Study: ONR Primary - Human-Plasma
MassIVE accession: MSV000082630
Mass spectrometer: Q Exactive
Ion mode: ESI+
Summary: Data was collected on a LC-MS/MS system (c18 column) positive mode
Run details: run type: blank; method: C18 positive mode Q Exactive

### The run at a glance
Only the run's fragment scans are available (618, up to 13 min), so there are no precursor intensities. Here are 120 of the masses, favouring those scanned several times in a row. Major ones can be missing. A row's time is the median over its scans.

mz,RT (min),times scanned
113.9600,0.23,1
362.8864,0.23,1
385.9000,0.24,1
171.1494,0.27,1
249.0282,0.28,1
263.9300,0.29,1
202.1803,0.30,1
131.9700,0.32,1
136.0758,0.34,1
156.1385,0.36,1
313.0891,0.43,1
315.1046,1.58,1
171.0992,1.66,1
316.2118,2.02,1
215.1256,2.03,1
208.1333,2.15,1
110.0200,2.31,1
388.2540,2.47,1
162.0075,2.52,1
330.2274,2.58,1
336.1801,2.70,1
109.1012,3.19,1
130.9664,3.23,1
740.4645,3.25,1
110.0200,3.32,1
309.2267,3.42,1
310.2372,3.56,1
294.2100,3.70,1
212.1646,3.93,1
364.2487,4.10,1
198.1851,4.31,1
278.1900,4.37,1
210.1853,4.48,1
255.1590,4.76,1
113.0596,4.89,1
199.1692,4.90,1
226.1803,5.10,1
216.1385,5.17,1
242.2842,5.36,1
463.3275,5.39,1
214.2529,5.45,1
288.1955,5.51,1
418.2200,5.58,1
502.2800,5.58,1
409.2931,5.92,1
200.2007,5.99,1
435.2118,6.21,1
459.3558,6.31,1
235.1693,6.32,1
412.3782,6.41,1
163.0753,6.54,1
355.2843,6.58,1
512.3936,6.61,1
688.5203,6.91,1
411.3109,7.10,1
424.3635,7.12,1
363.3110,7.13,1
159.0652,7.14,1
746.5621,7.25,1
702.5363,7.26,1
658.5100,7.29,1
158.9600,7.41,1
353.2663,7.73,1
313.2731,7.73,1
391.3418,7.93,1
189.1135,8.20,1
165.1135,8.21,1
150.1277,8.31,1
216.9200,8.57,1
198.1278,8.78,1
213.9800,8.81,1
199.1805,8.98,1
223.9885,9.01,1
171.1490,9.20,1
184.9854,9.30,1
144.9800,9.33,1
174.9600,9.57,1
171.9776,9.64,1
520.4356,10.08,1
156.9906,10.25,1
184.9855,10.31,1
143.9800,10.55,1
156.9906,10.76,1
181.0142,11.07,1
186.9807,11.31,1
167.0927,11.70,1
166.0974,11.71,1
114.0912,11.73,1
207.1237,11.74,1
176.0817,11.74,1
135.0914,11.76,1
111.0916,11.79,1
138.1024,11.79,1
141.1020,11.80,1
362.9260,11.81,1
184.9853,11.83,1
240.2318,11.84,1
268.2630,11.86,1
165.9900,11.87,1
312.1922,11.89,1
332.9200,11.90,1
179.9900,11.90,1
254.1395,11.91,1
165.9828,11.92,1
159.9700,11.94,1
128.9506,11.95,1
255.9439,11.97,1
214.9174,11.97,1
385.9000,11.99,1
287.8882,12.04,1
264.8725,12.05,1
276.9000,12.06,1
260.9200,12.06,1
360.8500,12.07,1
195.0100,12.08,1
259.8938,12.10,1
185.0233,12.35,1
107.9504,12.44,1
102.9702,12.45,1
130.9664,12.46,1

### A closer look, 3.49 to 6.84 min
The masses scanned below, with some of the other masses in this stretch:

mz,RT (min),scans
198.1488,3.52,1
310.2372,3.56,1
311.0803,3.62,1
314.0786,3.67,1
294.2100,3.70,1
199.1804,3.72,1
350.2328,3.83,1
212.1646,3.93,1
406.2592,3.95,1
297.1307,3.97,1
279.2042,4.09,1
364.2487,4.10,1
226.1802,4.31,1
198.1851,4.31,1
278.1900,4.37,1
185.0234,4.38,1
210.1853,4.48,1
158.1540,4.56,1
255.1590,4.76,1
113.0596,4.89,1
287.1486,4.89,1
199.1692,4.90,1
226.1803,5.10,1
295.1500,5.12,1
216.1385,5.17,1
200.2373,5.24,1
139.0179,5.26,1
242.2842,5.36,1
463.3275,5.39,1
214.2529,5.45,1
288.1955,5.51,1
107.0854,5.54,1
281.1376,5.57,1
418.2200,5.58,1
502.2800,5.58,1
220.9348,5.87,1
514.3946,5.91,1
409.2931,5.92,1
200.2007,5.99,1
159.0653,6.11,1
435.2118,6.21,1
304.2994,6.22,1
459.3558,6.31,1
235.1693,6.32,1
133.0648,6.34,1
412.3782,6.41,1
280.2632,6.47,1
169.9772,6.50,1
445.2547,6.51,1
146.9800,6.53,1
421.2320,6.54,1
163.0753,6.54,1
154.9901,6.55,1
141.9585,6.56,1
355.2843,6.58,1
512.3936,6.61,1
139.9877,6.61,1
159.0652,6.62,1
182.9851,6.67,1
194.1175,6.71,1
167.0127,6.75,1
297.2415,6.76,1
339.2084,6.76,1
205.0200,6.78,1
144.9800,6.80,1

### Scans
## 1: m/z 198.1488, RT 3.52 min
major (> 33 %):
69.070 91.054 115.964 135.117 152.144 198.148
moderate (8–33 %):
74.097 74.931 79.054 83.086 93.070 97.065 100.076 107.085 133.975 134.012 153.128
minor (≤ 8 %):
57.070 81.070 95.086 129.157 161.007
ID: Composition C11H20NO2+; not identified further. Confidence 0.96.

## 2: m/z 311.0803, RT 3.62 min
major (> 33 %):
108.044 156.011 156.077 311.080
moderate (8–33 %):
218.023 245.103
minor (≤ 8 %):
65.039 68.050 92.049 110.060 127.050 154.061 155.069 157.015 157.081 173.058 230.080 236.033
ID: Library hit: Sulfadimethoxine; C12H14N4O4S; [M+H]+; COc1cc(NS(=O)(=O)c2ccc(N)cc2)nc(OC)n1. Alternative with the same formula: Sulfadoxine (COc1ncnc(NS(=O)(=O)c2ccc(N)cc2)c1OC). (Benzene and substituted derivatives)

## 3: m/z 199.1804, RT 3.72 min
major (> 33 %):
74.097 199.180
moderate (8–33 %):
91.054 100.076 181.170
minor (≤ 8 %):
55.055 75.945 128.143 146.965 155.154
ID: Assigned ions: 181.170 C11H21N2+, 100.076 C5H10NO+, 91.054 C7H7+, 74.097 C4H12N+. Ion C11H23N2O+, likely [M+H]+ of C11H22N2O; structure open. Confidence 0.90. Likely class: Organic carbonic acids and derivatives.
Candidates for C11H22N2O [M+H]+, with the chance of each: 3-cyclohexyl-1,1-diethylurea, CCN(CC)C(=O)NC1CCCCC1 0.20; other 0.80

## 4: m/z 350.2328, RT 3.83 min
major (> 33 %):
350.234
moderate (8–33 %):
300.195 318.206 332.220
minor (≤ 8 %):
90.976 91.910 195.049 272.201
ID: Assigned ions: 332.220 C20H30NO3+, 318.206 C19H28NO3+, 300.195 C19H26NO2+, 272.201 C18H26NO+. Ion C20H32NO4+, likely [M+H]+ of C20H31NO4; structure open. Confidence 0.86.

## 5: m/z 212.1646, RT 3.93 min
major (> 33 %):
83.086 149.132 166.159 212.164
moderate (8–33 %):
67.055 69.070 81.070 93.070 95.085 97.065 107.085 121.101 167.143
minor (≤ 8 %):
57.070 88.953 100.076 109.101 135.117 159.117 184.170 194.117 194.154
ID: Fragments: 166.159 C11H20N+, 149.132 C11H17+. Level 3: related to the [M+H-H2O]+ ion of Dodecanedioic acid, O=C(O)CCCCCCCCCCC(=O)O, with +HN -O (-0.9840 Da). 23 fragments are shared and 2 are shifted. Ion formula C12H22NO2+. The link is tentative.

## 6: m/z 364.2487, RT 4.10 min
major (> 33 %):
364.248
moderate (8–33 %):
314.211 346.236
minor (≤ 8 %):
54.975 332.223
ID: Fragment formulas: 346.236 C21H32NO3+, 332.223 C20H30NO3+, 314.211 C20H28NO2+. Ion C21H34NO4+, likely [M+H]+ of C21H33NO4; structure open. Confidence 0.98. Likely class: Prenol lipids.
Candidates for C21H33NO4 [M+H]+, with the chance of each: CCN1CC2CCC(OC)C34C2CC(C13)C1(O)CC(O)C2CC4C1C2O (in silico) 0.06; COC1CC2(O)C3CC4C5(C)CCC(O)C4(C4CC1C(O)C42)C3N(C)C5 (in silico) 0.05; other 0.89

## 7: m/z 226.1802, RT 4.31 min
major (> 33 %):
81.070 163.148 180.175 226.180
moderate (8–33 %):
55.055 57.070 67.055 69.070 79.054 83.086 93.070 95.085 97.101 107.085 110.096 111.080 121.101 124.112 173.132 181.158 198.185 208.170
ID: Assigned ions: 180.175 C12H22N+, 163.148 C12H19+, 81.070 C6H9+. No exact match. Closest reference: FA 13:1;O2 ([M+H-H2O]+ 227.1642), shifted by -0.9840 (+HN -O). 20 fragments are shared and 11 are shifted. That gives C13H24NO2+. Likely change: O replaced by NH (such as acid to amide). Treat the relationship as a lead only.

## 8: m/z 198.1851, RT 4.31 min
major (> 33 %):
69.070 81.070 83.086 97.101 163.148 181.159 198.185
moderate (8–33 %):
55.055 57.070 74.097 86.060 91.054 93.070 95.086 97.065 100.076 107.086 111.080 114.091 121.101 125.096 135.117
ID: Fragments: 181.159 C12H21O+, 163.148 C12H19+, 97.101 C7H13+, 83.086 C6H11+, 81.070 C6H9+, 69.070 C5H9+. Composition C12H24NO+; not identified further. Confidence 1.00.

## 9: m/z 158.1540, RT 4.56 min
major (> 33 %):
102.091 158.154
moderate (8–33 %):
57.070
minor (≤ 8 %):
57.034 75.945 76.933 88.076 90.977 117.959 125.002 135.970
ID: Ion C9H20NO+, likely [M+H]+ of C9H19NO; structure open. Confidence 0.98.

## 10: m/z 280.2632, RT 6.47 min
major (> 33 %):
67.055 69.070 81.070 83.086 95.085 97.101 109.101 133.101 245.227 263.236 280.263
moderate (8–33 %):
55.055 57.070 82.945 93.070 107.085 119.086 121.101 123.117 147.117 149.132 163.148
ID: Losses from the precursor: NH3 to 263.236, H2O + NH3 to 245.227. Composition C18H34NO+; not identified further. Confidence 1.00. Likely class: Fatty Acyls.

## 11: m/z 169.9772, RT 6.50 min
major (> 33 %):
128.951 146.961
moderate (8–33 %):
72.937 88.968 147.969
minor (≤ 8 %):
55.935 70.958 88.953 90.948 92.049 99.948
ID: Reads as inorganic or metal-containing ion. Confidence 0.80.

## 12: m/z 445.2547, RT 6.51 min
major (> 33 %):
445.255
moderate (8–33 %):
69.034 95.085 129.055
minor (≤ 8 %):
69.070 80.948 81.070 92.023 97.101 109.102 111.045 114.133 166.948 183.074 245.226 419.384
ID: Best ion formula, uncertain: C24H38NaO6+. A better scan would help confirm this. Confidence 0.77.

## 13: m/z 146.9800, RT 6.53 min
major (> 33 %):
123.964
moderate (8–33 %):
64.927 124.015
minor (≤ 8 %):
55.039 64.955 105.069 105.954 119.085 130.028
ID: Reads as inorganic or metal-containing ion. A better scan would help confirm this. Confidence 0.75.

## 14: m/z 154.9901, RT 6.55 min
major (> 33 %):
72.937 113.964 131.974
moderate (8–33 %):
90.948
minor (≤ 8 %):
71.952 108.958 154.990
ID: Reads as inorganic or metal-containing ion. Confidence 0.80.

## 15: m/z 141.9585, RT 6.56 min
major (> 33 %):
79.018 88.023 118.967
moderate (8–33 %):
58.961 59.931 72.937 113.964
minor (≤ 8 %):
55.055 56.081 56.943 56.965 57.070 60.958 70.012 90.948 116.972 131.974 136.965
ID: Reads as inorganic or metal-containing ion. Confidence 0.80.

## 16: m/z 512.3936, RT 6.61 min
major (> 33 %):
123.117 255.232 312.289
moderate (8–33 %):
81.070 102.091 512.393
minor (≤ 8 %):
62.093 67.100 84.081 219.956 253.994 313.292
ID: Ion C29H54NO6+, likely [M+H]+ of C29H53NO6; structure open. Confidence 0.77.
Candidates for C29H53NO6 [M+H]+, with the chance of each: CCCCCCCCCCCCCC(=O)OCCN1C(C)(C)CC(OC(=O)CCC(=O)O)CC1(C)C (in silico) 0.17; other 0.83

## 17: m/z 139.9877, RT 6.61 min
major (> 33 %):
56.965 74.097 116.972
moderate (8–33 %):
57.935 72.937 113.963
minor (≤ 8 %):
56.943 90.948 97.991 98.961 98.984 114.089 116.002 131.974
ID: Reads as inorganic or metal-containing ion. Confidence 0.80.

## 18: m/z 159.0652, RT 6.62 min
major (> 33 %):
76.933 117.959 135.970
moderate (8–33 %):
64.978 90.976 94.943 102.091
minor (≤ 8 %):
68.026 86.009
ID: Reads as inorganic or metal-containing ion. Confidence 0.80.

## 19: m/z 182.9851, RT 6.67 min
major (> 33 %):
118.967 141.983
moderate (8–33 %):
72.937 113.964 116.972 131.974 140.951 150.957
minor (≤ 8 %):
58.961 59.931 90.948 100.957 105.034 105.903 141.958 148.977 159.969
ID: Reads as inorganic or metal-containing ion. Confidence 0.80.

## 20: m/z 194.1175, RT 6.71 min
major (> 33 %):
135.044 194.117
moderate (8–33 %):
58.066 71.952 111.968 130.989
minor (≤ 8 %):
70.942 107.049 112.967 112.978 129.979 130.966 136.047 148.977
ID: Losses from the precursor: C3H9N to 135.044. Assigned ions: 135.044 C8H7O2+, 58.066 C3H8N+. Ion C11H16NO2+, likely [M]+ of C11H16NO2; structure open. Confidence 0.81.
Candidates for C11H16NO2 [M]+, with the chance of each: (4-carboxyphenyl)methyl-trimethylazanium, C[N+](C)(C)Cc1ccc(C(=O)O)cc1 0.48; (3-carboxyphenyl)methyl-trimethylazanium, C[N+](C)(C)Cc1cccc(C(=O)O)c1 0.03; other 0.49

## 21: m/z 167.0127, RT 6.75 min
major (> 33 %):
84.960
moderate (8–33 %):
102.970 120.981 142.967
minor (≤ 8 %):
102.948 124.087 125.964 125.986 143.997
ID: Reads as inorganic or metal-containing ion. Confidence 0.80.

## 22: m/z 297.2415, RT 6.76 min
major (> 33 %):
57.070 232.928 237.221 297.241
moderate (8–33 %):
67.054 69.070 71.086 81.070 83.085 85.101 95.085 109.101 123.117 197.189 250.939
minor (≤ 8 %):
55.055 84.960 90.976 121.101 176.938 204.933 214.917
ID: Losses from the precursor: C2H4O2 to 237.221. Composition C18H33O3+; not identified further. Confidence 1.00.

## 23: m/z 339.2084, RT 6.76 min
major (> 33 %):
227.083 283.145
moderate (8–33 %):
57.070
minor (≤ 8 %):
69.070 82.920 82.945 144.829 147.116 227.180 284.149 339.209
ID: Losses from the precursor: C4H8 to 283.145. Small ions: 69.070 C5H9+, 57.070 C4H9+. Ranked ion formulas (unconfirmed): C19H32O3P+ 0.19; C20H32ClO2+ 0.11.

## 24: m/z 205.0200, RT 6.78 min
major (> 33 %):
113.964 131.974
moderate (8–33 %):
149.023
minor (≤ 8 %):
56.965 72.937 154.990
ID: Reads as inorganic or metal-containing ion. Confidence 0.80.

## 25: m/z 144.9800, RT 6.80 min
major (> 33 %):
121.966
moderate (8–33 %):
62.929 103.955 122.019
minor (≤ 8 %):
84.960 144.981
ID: Reads as inorganic or metal-containing ion. Confidence 0.80.

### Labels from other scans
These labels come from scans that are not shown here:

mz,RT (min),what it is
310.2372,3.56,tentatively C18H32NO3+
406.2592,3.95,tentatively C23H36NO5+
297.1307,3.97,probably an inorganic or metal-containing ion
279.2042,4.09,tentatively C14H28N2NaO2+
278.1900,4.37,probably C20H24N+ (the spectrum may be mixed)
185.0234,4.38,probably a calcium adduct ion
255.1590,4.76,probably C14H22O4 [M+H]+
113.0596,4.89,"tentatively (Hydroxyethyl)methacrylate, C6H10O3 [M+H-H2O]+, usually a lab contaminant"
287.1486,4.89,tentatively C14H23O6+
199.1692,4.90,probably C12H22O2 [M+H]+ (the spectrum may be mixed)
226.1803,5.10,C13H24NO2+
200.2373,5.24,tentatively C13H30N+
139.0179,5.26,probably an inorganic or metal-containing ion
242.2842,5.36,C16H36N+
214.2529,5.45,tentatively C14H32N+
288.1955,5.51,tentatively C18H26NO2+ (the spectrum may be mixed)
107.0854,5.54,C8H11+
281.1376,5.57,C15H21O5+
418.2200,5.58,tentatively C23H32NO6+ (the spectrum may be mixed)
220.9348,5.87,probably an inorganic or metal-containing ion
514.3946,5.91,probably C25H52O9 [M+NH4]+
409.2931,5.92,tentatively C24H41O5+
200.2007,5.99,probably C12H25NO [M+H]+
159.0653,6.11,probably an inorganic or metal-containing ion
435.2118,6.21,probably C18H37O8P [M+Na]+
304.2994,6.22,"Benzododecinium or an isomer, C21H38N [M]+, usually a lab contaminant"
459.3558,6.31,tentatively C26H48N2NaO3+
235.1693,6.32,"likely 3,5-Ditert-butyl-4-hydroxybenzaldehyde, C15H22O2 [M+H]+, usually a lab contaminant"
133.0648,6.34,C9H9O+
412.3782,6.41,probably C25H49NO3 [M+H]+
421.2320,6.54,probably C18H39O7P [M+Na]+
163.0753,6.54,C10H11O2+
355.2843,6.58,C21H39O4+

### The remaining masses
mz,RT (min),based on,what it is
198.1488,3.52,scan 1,C11H20NO2+
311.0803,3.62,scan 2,"putatively Sulfadimethoxine or an isomer, C12H14N4O4S [M+H]+, often an added standard"
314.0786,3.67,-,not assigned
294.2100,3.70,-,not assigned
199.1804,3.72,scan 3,probably C11H22N2O [M+H]+
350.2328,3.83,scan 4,probably C20H31NO4 [M+H]+
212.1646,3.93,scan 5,C12H22NO2+
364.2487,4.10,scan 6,probably C21H33NO4 [M+H]+
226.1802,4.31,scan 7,C13H24NO2+
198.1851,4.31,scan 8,C12H24NO+
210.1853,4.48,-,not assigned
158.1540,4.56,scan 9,probably C9H19NO [M+H]+
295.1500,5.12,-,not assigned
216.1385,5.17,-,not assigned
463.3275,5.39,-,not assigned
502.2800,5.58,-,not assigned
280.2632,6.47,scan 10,C18H34NO+
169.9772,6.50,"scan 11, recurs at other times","probably an inorganic or metal-containing ion (perhaps background, or a peak's tail)"
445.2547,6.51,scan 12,tentatively C24H38NaO6+
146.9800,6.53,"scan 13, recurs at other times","probably an inorganic or metal-containing ion (perhaps background, or a peak's tail)"
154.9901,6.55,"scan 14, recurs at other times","probably an inorganic or metal-containing ion (perhaps background, or a peak's tail)"
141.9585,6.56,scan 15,probably an inorganic or metal-containing ion
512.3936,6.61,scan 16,probably C29H53NO6 [M+H]+
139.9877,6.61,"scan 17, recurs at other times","probably an inorganic or metal-containing ion (perhaps background, or a peak's tail)"
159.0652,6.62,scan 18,probably an inorganic or metal-containing ion
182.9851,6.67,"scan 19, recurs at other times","probably an inorganic or metal-containing ion (perhaps background, or a peak's tail)"
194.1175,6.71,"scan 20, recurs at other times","probably C11H16NO2 [M]+ (perhaps background, or a peak's tail)"
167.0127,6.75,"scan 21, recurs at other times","probably an inorganic or metal-containing ion (perhaps background, or a peak's tail)"
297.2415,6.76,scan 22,C18H33O3+
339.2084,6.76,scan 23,not assigned
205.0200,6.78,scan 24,probably an inorganic or metal-containing ion
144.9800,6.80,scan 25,probably an inorganic or metal-containing ion